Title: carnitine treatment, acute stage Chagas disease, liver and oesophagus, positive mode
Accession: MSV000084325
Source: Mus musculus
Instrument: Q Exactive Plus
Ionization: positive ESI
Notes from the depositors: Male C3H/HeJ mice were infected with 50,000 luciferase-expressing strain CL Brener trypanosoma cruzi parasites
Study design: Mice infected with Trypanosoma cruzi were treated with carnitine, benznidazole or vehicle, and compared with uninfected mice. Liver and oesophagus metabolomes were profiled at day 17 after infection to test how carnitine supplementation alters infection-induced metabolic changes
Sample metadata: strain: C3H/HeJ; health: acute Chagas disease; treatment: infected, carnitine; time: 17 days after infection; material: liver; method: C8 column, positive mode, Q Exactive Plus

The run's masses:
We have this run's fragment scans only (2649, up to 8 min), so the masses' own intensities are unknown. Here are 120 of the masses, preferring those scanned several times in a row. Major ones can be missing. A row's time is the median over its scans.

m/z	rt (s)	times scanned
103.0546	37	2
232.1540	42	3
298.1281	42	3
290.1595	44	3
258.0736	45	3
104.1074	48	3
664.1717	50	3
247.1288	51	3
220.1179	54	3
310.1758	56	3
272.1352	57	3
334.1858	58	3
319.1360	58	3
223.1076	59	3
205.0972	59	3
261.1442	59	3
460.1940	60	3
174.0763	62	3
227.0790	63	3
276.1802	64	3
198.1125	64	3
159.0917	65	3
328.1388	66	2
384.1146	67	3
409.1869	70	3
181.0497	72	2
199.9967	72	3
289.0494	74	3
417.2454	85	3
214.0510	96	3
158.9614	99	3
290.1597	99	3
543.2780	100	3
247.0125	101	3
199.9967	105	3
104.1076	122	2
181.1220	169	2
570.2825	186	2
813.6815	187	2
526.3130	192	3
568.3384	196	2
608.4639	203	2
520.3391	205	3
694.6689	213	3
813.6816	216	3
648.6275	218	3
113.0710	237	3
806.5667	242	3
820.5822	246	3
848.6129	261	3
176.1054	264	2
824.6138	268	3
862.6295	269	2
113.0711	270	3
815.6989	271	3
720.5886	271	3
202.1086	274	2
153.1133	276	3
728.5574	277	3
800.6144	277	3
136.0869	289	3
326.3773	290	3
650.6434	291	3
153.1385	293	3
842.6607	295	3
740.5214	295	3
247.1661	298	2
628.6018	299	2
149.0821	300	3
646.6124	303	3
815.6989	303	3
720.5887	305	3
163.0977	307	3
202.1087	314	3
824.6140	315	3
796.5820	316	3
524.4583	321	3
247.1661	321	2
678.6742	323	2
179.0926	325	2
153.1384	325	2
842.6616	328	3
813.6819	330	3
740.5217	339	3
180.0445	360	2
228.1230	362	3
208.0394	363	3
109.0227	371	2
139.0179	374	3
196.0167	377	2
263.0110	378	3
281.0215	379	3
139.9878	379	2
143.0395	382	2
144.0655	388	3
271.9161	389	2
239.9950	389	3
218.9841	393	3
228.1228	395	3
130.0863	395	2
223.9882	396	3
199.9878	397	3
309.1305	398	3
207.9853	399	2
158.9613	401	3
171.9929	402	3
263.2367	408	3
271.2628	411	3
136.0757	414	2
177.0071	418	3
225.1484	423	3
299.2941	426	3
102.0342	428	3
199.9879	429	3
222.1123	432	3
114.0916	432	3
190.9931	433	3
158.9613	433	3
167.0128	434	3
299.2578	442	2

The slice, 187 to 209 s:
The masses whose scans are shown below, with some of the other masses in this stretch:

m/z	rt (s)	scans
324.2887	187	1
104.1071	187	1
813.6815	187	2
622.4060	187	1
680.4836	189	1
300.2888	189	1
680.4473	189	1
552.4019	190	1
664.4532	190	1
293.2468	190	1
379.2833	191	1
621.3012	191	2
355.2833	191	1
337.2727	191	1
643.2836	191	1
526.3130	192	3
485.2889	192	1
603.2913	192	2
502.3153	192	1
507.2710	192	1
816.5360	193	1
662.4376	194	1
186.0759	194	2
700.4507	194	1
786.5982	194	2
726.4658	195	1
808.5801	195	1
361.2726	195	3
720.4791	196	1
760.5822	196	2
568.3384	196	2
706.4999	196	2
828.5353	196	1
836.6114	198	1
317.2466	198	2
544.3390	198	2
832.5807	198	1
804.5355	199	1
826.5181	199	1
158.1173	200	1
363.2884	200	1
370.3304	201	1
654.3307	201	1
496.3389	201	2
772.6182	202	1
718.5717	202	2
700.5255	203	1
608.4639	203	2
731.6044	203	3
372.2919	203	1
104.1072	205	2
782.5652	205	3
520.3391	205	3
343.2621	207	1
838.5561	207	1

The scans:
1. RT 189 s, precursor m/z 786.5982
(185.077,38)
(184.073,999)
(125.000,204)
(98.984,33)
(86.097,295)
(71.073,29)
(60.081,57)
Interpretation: PC 36:2, C44H84NO8P, [M+H]+; phosphatidylcholine by its class-specific fragments.
Assigned peaks: m/z 184.073 C5H15NO4P+; m/z 125.000 C2H6O4P+; m/z 86.097 C5H12N+; m/z 60.081 C3H10N+

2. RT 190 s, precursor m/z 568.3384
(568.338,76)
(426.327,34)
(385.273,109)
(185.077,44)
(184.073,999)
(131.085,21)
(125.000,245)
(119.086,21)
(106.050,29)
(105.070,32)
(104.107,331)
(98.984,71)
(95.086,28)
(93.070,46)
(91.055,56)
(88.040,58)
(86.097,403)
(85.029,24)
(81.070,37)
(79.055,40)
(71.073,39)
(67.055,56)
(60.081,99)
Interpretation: [M+H]+ of LPC 22:6, C30H50NO7P (rule-based lipid annotation).
Assigned peaks: m/z 568.338 C30H51NO7P+ precursor; m/z 184.073 C5H15NO4P+; m/z 125.000 C2H6O4P+; m/z 104.107 C5H14NO+; m/z 98.984 H4O4P+; m/z 93.070 C7H9+; m/z 91.055 C7H7+; m/z 88.040 C3H6NO2+; m/z 86.097 C5H12N+; m/z 79.055 C6H7+; m/z 67.055 C5H7+; m/z 60.081 C3H10N+

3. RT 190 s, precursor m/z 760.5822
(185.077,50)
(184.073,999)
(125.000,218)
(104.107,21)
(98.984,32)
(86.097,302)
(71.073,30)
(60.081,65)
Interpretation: Level 3: PC 34:1 | C42H82NO8P | [M+H]+.
Assigned peaks: m/z 184.073 C5H15NO4P+; m/z 125.000 C2H6O4P+; m/z 86.097 C5H12N+; m/z 60.081 C3H10N+

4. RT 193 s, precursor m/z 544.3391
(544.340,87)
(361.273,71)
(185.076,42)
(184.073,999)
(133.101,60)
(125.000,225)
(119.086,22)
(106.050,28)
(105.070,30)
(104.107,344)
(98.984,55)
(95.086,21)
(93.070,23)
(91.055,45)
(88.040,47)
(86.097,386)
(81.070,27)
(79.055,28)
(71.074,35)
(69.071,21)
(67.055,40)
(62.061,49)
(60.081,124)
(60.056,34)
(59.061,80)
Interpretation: lysophosphatidylcholine; LPC 20:4; C28H50NO7P; [M+H]+.
Assigned peaks: m/z 544.340 C28H51NO7P+ precursor; m/z 361.273 C23H37O3+; m/z 184.073 C5H15NO4P+; m/z 133.101 C10H13+; m/z 125.000 C2H6O4P+; m/z 104.107 C5H14NO+; m/z 98.984 H4O4P+; m/z 91.055 C7H7+; m/z 88.040 C3H6NO2+; m/z 86.097 C5H12N+; m/z 67.055 C5H7+; m/z 62.061 C2H8NO+; m/z 60.081 C3H10N+

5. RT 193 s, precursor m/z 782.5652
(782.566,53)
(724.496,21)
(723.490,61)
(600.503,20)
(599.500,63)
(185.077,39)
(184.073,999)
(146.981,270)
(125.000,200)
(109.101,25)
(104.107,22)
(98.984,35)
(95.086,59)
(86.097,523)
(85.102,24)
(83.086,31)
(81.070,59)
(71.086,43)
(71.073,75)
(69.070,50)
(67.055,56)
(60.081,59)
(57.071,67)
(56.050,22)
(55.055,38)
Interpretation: Composition C42H82NNaO8P+; not identified further. Confidence 0.95.
Assigned peaks: m/z 782.566 C42H82NNaO8P+ precursor; m/z 146.981 C2H5NaO4P+; m/z 95.086 C7H11+; m/z 86.097 C5H12N+; m/z 81.070 C6H9+; m/z 71.086 C5H11+; m/z 69.070 C5H9+; m/z 67.055 C5H7+; m/z 60.081 C3H10N+; m/z 57.071 C4H9+

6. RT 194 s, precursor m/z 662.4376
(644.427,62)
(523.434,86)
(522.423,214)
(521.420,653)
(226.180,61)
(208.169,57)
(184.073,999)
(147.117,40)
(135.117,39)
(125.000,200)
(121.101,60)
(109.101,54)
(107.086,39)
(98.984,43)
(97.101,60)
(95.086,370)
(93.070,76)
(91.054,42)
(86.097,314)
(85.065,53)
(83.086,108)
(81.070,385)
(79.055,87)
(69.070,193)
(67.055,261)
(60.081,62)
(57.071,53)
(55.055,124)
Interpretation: Tentative composition C34H65NO9P+. Confidence 0.57.
Assigned peaks: m/z 644.427 C34H63NO8P+ (H2O lost); m/z 523.434 C32H59O5+; m/z 521.420 C32H57O5+; m/z 226.180 C13H24NO2+; m/z 208.169 C13H22NO+; m/z 184.073 C5H15NO4P+; m/z 125.000 C2H6O4P+; m/z 121.101 C9H13+; m/z 109.101 C8H13+; m/z 98.984 H4O4P+; m/z 97.101 C7H13+; m/z 95.086 C7H11+; m/z 93.070 C7H9+; m/z 91.054 C7H7+; m/z 86.097 C5H12N+; m/z 85.065 C5H9O+; m/z 83.086 C6H11+; m/z 81.070 C6H9+; m/z 79.055 C6H7+; m/z 69.070 C5H9+; m/z 67.055 C5H7+; m/z 60.081 C3H10N+; m/z 57.071 C4H9+; m/z 55.055 C4H7+

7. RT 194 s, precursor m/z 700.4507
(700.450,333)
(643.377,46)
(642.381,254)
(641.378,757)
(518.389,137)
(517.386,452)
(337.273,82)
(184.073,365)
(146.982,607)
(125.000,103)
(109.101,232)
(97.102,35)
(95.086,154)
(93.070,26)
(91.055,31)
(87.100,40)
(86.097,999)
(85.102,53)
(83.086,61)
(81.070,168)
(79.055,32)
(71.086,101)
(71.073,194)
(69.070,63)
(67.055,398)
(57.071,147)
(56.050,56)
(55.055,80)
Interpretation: Probably PC 27:1;O, C35H68NO9P, as [M+Na]+. Confidence 0.73.
Assigned peaks: m/z 700.450 C35H68NNaO9P+ precursor; m/z 641.378 C32H59NaO9P+ (C3H9N lost); m/z 517.386 C30H54NaO5+; m/z 146.982 C2H5NaO4P+; m/z 109.101 C8H13+; m/z 95.086 C7H11+; m/z 86.097 C5H12N+; m/z 85.102 C6H13+; m/z 83.086 C6H11+; m/z 81.070 C6H9+; m/z 71.086 C5H11+; m/z 69.070 C5H9+; m/z 67.055 C5H7+; m/z 57.071 C4H9+; m/z 56.050 C3H6N+; m/z 55.055 C4H7+

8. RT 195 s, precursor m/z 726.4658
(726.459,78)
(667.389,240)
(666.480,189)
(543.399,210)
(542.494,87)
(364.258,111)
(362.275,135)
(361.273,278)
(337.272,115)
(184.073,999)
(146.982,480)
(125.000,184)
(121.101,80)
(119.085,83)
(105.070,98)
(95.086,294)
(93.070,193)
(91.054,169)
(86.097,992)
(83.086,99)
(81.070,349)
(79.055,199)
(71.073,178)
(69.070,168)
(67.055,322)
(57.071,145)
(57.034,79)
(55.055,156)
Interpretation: By mass alone: 121.101 C9H13+, 119.085 C9H11+, 105.070 C8H9+, 95.086 C7H11+, 93.070 C7H9+, 91.054 C7H7+, 86.097 C5H12N+, 83.086 C6H11+, 81.070 C6H9+, 79.055 C6H7+, 69.070 C5H9+, 67.055 C5H7+, 57.071 C4H9+, 57.034 C3H5O+, 55.055 C4H7+. Formula: undetermined. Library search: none.

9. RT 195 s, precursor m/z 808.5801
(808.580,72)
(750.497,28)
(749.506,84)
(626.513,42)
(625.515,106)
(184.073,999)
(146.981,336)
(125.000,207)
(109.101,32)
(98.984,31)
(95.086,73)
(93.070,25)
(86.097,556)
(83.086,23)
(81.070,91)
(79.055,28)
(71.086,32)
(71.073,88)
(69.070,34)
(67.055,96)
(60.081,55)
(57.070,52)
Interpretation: Tentative composition C44H84NNaO8P+. Confidence 0.52. Likely class: Glycerophospholipids.
Assigned peaks: m/z 808.580 C44H84NNaO8P+ precursor; m/z 749.506 C41H75NaO8P+ (C3H9N lost); m/z 146.981 C2H5NaO4P+; m/z 95.086 C7H11+; m/z 86.097 C5H12N+; m/z 81.070 C6H9+; m/z 67.055 C5H7+; m/z 60.081 C3H10N+; m/z 57.070 C4H9+

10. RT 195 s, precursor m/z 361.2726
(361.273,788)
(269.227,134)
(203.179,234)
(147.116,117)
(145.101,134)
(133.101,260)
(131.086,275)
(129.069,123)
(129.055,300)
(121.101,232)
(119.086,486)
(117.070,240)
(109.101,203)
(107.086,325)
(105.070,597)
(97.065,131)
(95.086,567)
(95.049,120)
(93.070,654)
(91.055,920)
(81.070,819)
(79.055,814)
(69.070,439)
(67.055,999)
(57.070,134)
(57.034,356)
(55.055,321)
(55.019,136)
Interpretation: Composition C23H37O3+; not identified further. May be an in-source fragment. Confidence 1.00.
Assigned peaks: m/z 361.273 C23H37O3+ precursor; m/z 269.227 C20H29+ (C3H8O3 lost); m/z 203.179 C15H23+; m/z 147.116 C11H15+; m/z 145.101 C11H13+; m/z 133.101 C10H13+; m/z 131.086 C10H11+; m/z 129.069 C10H9+; m/z 129.055 C6H9O3+; m/z 121.101 C9H13+; m/z 119.086 C9H11+; m/z 117.070 C9H9+; m/z 109.101 C8H13+; m/z 107.086 C8H11+; m/z 105.070 C8H9+; m/z 97.065 C6H9O+; m/z 95.086 C7H11+; m/z 95.049 C6H7O+; m/z 93.070 C7H9+; m/z 91.055 C7H7+; m/z 81.070 C6H9+; m/z 79.055 C6H7+; m/z 69.070 C5H9+; m/z 67.055 C5H7+; m/z 57.070 C4H9+; m/z 57.034 C3H5O+; m/z 55.055 C4H7+; m/z 55.019 C3H3O+

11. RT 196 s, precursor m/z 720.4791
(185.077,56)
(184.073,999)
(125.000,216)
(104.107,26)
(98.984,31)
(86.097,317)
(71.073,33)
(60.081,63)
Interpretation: Tentative composition C37H71NO10P+. Confidence 0.75.
Assigned peaks: m/z 184.073 C5H15NO4P+; m/z 125.000 C2H6O4P+; m/z 86.097 C5H12N+; m/z 60.081 C3H10N+

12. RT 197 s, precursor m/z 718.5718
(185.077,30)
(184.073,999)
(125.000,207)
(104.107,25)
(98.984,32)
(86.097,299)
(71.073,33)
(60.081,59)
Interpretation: Lipid: PC O-32:1 (C40H80NO7P, [M+H]+).
Assigned peaks: m/z 184.073 C5H15NO4P+; m/z 125.000 C2H6O4P+; m/z 86.097 C5H12N+; m/z 60.081 C3H10N+

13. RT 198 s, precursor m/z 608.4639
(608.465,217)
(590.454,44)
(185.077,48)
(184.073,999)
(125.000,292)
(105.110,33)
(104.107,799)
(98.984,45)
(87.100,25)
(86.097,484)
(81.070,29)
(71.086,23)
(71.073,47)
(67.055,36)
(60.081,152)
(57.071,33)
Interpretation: Lipid: LPC 24:0 (C32H66NO7P, [M+H]+).
Assigned peaks: m/z 608.465 C32H67NO7P+ precursor; m/z 590.454 C32H65NO6P+ (H2O lost); m/z 184.073 C5H15NO4P+; m/z 125.000 C2H6O4P+; m/z 104.107 C5H14NO+; m/z 98.984 H4O4P+; m/z 86.097 C5H12N+; m/z 60.081 C3H10N+

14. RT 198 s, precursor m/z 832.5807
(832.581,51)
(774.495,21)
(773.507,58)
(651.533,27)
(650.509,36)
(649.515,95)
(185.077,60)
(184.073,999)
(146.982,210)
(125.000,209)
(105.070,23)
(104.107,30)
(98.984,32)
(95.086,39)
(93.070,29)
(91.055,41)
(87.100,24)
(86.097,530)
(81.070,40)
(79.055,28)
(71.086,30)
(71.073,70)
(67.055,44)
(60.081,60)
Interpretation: Tentative composition C46H84NNaO8P+. Confidence 0.57.
Assigned peaks: m/z 832.581 C46H84NNaO8P+ precursor; m/z 773.507 C43H75NaO8P+ (C3H9N lost); m/z 146.982 C2H5NaO4P+; m/z 91.055 C7H7+; m/z 86.097 C5H12N+; m/z 67.055 C5H7+; m/z 60.081 C3H10N+

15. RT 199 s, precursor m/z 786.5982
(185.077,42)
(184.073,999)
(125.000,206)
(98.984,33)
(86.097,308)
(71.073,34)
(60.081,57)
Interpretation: phosphatidylcholine; PC 36:2; C44H84NO8P; [M+H]+.
Assigned peaks: m/z 184.073 C5H15NO4P+; m/z 125.000 C2H6O4P+; m/z 86.097 C5H12N+; m/z 60.081 C3H10N+

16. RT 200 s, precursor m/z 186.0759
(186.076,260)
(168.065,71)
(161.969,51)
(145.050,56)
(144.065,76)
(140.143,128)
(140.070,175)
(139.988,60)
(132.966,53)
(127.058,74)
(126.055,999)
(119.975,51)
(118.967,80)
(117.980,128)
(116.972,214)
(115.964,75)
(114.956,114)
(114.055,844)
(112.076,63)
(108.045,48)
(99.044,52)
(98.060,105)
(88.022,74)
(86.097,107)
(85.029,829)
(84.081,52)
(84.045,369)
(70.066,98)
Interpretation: Composition C8H12NO4+; not identified further. Confidence 0.99.
Assigned peaks: m/z 168.065 C8H10NO3+ (H2O lost); m/z 145.050 C6H9O4+ (C2H3N lost); m/z 144.065 C6H10NO3+ (C2H2O lost); m/z 140.070 C7H10NO2+ (CH2O2 lost); m/z 126.055 C6H8NO2+ (C2H4O2 lost); m/z 114.055 C5H8NO2+ (C3H4O2 lost); m/z 112.076 C6H10NO+ (C2H2O3 lost); m/z 108.045 C6H6NO+ (C2H6O3 lost); m/z 99.044 C5H7O2+ (C3H5NO2 lost); m/z 98.060 C5H8NO+ (C3H4O3 lost); m/z 86.097 C5H12N+ (C3O4 lost); m/z 85.029 C4H5O2+; m/z 84.081 C5H10N+; m/z 84.045 C4H6NO+; m/z 70.066 C4H8N+

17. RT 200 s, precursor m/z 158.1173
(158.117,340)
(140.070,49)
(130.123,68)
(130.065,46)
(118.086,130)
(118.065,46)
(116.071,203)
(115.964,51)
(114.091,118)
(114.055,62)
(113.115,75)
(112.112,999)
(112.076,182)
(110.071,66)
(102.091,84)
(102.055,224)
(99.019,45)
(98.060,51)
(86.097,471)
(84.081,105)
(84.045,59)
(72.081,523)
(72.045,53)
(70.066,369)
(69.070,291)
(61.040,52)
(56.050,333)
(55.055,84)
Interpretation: Ion C8H16NO2+, likely [M+H]+ of C8H15NO2; structure open. Confidence 0.84.
Assigned peaks: m/z 158.117 C8H16NO2+ precursor; m/z 130.123 C7H16NO+ (CO lost); m/z 118.086 C5H12NO2+ (C3H4 lost); m/z 116.071 C5H10NO2+ (C3H6 lost); m/z 114.091 C6H12NO+ (C2H4O lost); m/z 114.055 C5H8NO2+ (C3H8 lost); m/z 112.112 C7H14N+ (CH2O2 lost); m/z 112.076 C6H10NO+ (C2H6O lost); m/z 102.091 C5H12NO+ (C3H4O lost); m/z 102.055 C4H8NO2+ (C4H8 lost); m/z 98.060 C5H8NO+ (C3H8O lost); m/z 86.097 C5H12N+ (C3H4O2 lost); m/z 84.081 C5H10N+ (C3H6O2 lost); m/z 84.045 C4H6NO+ (C4H10O lost); m/z 72.081 C4H10N+ (C4H6O2 lost); m/z 72.045 C3H6NO+ (C5H10O lost); m/z 70.066 C4H8N+ (C4H8O2 lost); m/z 69.070 C5H9+ (C3H7NO2 lost); m/z 56.050 C3H6N+; m/z 55.055 C4H7+
Ranked candidates for C8H15NO2 [M+H]+: 2-(ethenylamino)-4-methylpentanoic acid, C=CNC(CC(C)C)C(=O)O, p=0.12; 2-methyl-4-(2-methylpropyl)-1,3-oxazolidin-5-one, CC(C)CC1NC(C)OC1=O, p=0.04; something else, p=0.84

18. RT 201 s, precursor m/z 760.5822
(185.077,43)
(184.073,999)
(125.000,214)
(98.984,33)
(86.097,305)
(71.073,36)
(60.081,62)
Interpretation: Lipid: PC 34:1 (C42H82NO8P, [M+H]+).
Assigned peaks: m/z 184.073 C5H15NO4P+; m/z 125.000 C2H6O4P+; m/z 86.097 C5H12N+; m/z 60.081 C3H10N+

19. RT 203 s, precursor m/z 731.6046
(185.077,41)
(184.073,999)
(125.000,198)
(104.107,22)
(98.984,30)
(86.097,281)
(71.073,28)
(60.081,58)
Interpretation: [M+H]+ of SM 36:1;O2, C41H83N2O6P (rule-based lipid annotation).
Assigned peaks: m/z 184.073 C5H15NO4P+; m/z 125.000 C2H6O4P+; m/z 86.097 C5H12N+; m/z 60.081 C3H10N+

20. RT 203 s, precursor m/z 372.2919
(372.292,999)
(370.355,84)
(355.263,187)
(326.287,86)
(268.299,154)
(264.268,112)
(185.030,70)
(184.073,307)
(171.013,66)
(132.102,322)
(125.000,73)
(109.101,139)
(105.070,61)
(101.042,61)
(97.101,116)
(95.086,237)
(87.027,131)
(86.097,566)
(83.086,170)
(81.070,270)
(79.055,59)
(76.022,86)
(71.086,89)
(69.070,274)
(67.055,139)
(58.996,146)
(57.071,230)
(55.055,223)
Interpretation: Mass differences fit CH2O2 to 326.287. By mass alone: 109.101 C8H13+, 105.070 C8H9+, 97.101 C7H13+, 95.086 C7H11+, 86.097 C5H12N+, 83.086 C6H11+, 81.070 C6H9+, 79.055 C6H7+, 71.086 C5H11+, 69.070 C5H9+, 67.055 C5H7+, 57.071 C4H9+, 55.055 C4H7+. Formula: undetermined. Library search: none.

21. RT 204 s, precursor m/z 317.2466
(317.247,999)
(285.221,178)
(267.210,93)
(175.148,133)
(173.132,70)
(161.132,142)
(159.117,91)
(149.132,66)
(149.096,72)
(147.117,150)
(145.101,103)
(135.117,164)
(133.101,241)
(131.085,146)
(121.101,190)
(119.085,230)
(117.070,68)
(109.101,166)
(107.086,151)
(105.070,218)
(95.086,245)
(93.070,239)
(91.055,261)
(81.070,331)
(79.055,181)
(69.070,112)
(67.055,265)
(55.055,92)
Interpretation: Composition C21H33O2+; not identified further. Confidence 1.00.
Assigned peaks: m/z 317.247 C21H33O2+ precursor; m/z 285.221 C20H29O+ (CH4O lost); m/z 267.210 C20H27+; m/z 175.148 C13H19+; m/z 173.132 C13H17+; m/z 161.132 C12H17+; m/z 159.117 C12H15+; m/z 149.132 C11H17+; m/z 149.096 C10H13O+; m/z 147.117 C11H15+; m/z 145.101 C11H13+; m/z 135.117 C10H15+; m/z 133.101 C10H13+; m/z 131.085 C10H11+; m/z 121.101 C9H13+; m/z 119.085 C9H11+; m/z 117.070 C9H9+; m/z 109.101 C8H13+; m/z 107.086 C8H11+; m/z 105.070 C8H9+; m/z 95.086 C7H11+; m/z 93.070 C7H9+; m/z 91.055 C7H7+; m/z 81.070 C6H9+; m/z 79.055 C6H7+; m/z 69.070 C5H9+; m/z 67.055 C5H7+; m/z 55.055 C4H7+

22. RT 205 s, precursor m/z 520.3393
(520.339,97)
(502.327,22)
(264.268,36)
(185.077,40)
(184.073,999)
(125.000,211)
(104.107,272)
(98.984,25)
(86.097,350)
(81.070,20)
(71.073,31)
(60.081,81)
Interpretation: Lipid: LPC 18:2 (C26H50NO7P, [M+H]+).
Assigned peaks: m/z 520.339 C26H51NO7P+ precursor; m/z 184.073 C5H15NO4P+; m/z 125.000 C2H6O4P+; m/z 104.107 C5H14NO+; m/z 86.097 C5H12N+; m/z 60.081 C3H10N+

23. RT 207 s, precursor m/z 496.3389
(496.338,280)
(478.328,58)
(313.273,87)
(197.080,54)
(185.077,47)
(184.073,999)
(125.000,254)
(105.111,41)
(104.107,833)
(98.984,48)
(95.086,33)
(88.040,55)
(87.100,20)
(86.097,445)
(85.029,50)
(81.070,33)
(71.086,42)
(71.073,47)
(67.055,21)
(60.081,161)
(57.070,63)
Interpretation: lysophosphatidylcholine; LPC 16:0; C24H50NO7P; [M+H]+. The spectrum gives chain length, not branching or attachment site.
Assigned peaks: m/z 496.338 C24H51NO7P+ precursor; m/z 478.328 C24H49NO6P+ (H2O lost); m/z 313.273 C19H37O3+; m/z 197.080 C10H13O4+; m/z 184.073 C5H15NO4P+; m/z 125.000 C2H6O4P+; m/z 104.107 C5H14NO+; m/z 98.984 H4O4P+; m/z 88.040 C3H6NO2+; m/z 86.097 C5H12N+; m/z 85.029 C4H5O2+; m/z 71.086 C5H11+; m/z 60.081 C3H10N+; m/z 57.070 C4H9+

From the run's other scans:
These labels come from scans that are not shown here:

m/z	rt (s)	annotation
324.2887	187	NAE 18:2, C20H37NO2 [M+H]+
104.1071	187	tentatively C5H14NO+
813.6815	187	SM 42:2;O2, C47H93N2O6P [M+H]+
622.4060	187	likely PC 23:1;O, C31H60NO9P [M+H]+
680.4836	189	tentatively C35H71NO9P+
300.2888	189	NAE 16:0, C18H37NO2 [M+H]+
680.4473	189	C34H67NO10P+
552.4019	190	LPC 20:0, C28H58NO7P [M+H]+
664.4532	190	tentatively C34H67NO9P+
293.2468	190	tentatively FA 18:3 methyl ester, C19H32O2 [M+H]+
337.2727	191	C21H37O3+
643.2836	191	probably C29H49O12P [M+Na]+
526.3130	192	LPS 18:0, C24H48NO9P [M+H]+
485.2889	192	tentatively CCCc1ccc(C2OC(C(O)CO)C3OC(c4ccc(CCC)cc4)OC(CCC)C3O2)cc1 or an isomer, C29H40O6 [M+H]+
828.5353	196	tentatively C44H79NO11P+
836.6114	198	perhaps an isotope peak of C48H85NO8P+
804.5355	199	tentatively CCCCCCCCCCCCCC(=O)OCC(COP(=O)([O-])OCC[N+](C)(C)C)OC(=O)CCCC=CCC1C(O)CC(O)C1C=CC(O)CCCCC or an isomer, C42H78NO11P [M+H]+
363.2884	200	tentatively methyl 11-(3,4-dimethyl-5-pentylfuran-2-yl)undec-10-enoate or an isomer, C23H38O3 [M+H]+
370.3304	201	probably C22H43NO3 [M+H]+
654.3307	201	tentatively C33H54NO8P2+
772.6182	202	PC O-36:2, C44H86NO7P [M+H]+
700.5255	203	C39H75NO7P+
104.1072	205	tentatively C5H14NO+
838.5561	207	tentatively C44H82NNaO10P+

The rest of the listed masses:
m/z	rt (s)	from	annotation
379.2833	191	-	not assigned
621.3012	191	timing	probably [M+H]+ of the molecule that gives 643.2836 (C29H49O12P)
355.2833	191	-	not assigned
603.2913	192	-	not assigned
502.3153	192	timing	probably [M+NH4]+ of the molecule that gives 485.2889 (C29H40O6)
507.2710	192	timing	probably [M+Na]+ of the molecule that gives 485.2889 (C29H40O6)
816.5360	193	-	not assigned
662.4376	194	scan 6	tentatively C34H65NO9P+
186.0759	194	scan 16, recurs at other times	C8H12NO4+ (perhaps background, or a peak's tail)
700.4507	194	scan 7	likely PC 27:1;O, C35H68NO9P [M+Na]+
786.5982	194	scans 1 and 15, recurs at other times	PC 36:2, C44H84NO8P [M+H]+ (perhaps background, or a peak's tail)
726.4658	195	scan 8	not assigned
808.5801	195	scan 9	tentatively C44H84NNaO8P+
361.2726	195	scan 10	C23H37O3+
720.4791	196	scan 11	tentatively C37H71NO10P+
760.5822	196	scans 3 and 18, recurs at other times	PC 34:1, C42H82NO8P [M+H]+ (perhaps background, or a peak's tail)
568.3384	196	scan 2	LPC 22:6, C30H50NO7P [M+H]+
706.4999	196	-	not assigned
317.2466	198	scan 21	C21H33O2+
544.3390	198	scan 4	LPC 20:4, C28H50NO7P [M+H]+
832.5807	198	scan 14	tentatively C46H84NNaO8P+
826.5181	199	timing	probably [M+Na]+ of the molecule that gives 804.5355 (C42H78NO11P)
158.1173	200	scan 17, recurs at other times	probably C8H15NO2 [M+H]+ (perhaps background, or a peak's tail)
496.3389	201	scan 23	LPC 16:0, C24H50NO7P [M+H]+
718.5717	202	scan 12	PC O-32:1, C40H80NO7P [M+H]+
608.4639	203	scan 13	LPC 24:0, C32H66NO7P [M+H]+
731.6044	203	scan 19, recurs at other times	SM 36:1;O2, C41H83N2O6P [M+H]+ (perhaps background, or a peak's tail)
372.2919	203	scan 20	not assigned
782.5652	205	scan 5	C42H82NNaO8P+
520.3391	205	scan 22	LPC 18:2, C26H50NO7P [M+H]+
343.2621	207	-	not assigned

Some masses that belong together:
- At 191 s, 2 masses probably come from one molecule, C29H49O12P: 643.2836 [M+Na]+ and 621.3012 [M+H]+.
- At 192 s, 3 masses probably come from one molecule, tentatively CCCc1ccc(C2OC(C(O)CO)C3OC(c4ccc(CCC)cc4)OC(CCC)C3O2)cc1 or an isomer (C29H40O6): 485.2889 [M+H]+, 507.2710 [M+Na]+ and 502.3153 [M+NH4]+.
- At 199 s, 2 masses probably come from one molecule, tentatively CCCCCCCCCCCCCC(=O)OCC(COP(=O)([O-])OCC[N+](C)(C)C)OC(=O)CCCC=CCC1C(O)CC(O)C1C=CC(O)CCCCC or an isomer (C42H78NO11P): 804.5355 [M+H]+ and 826.5181 [M+Na]+.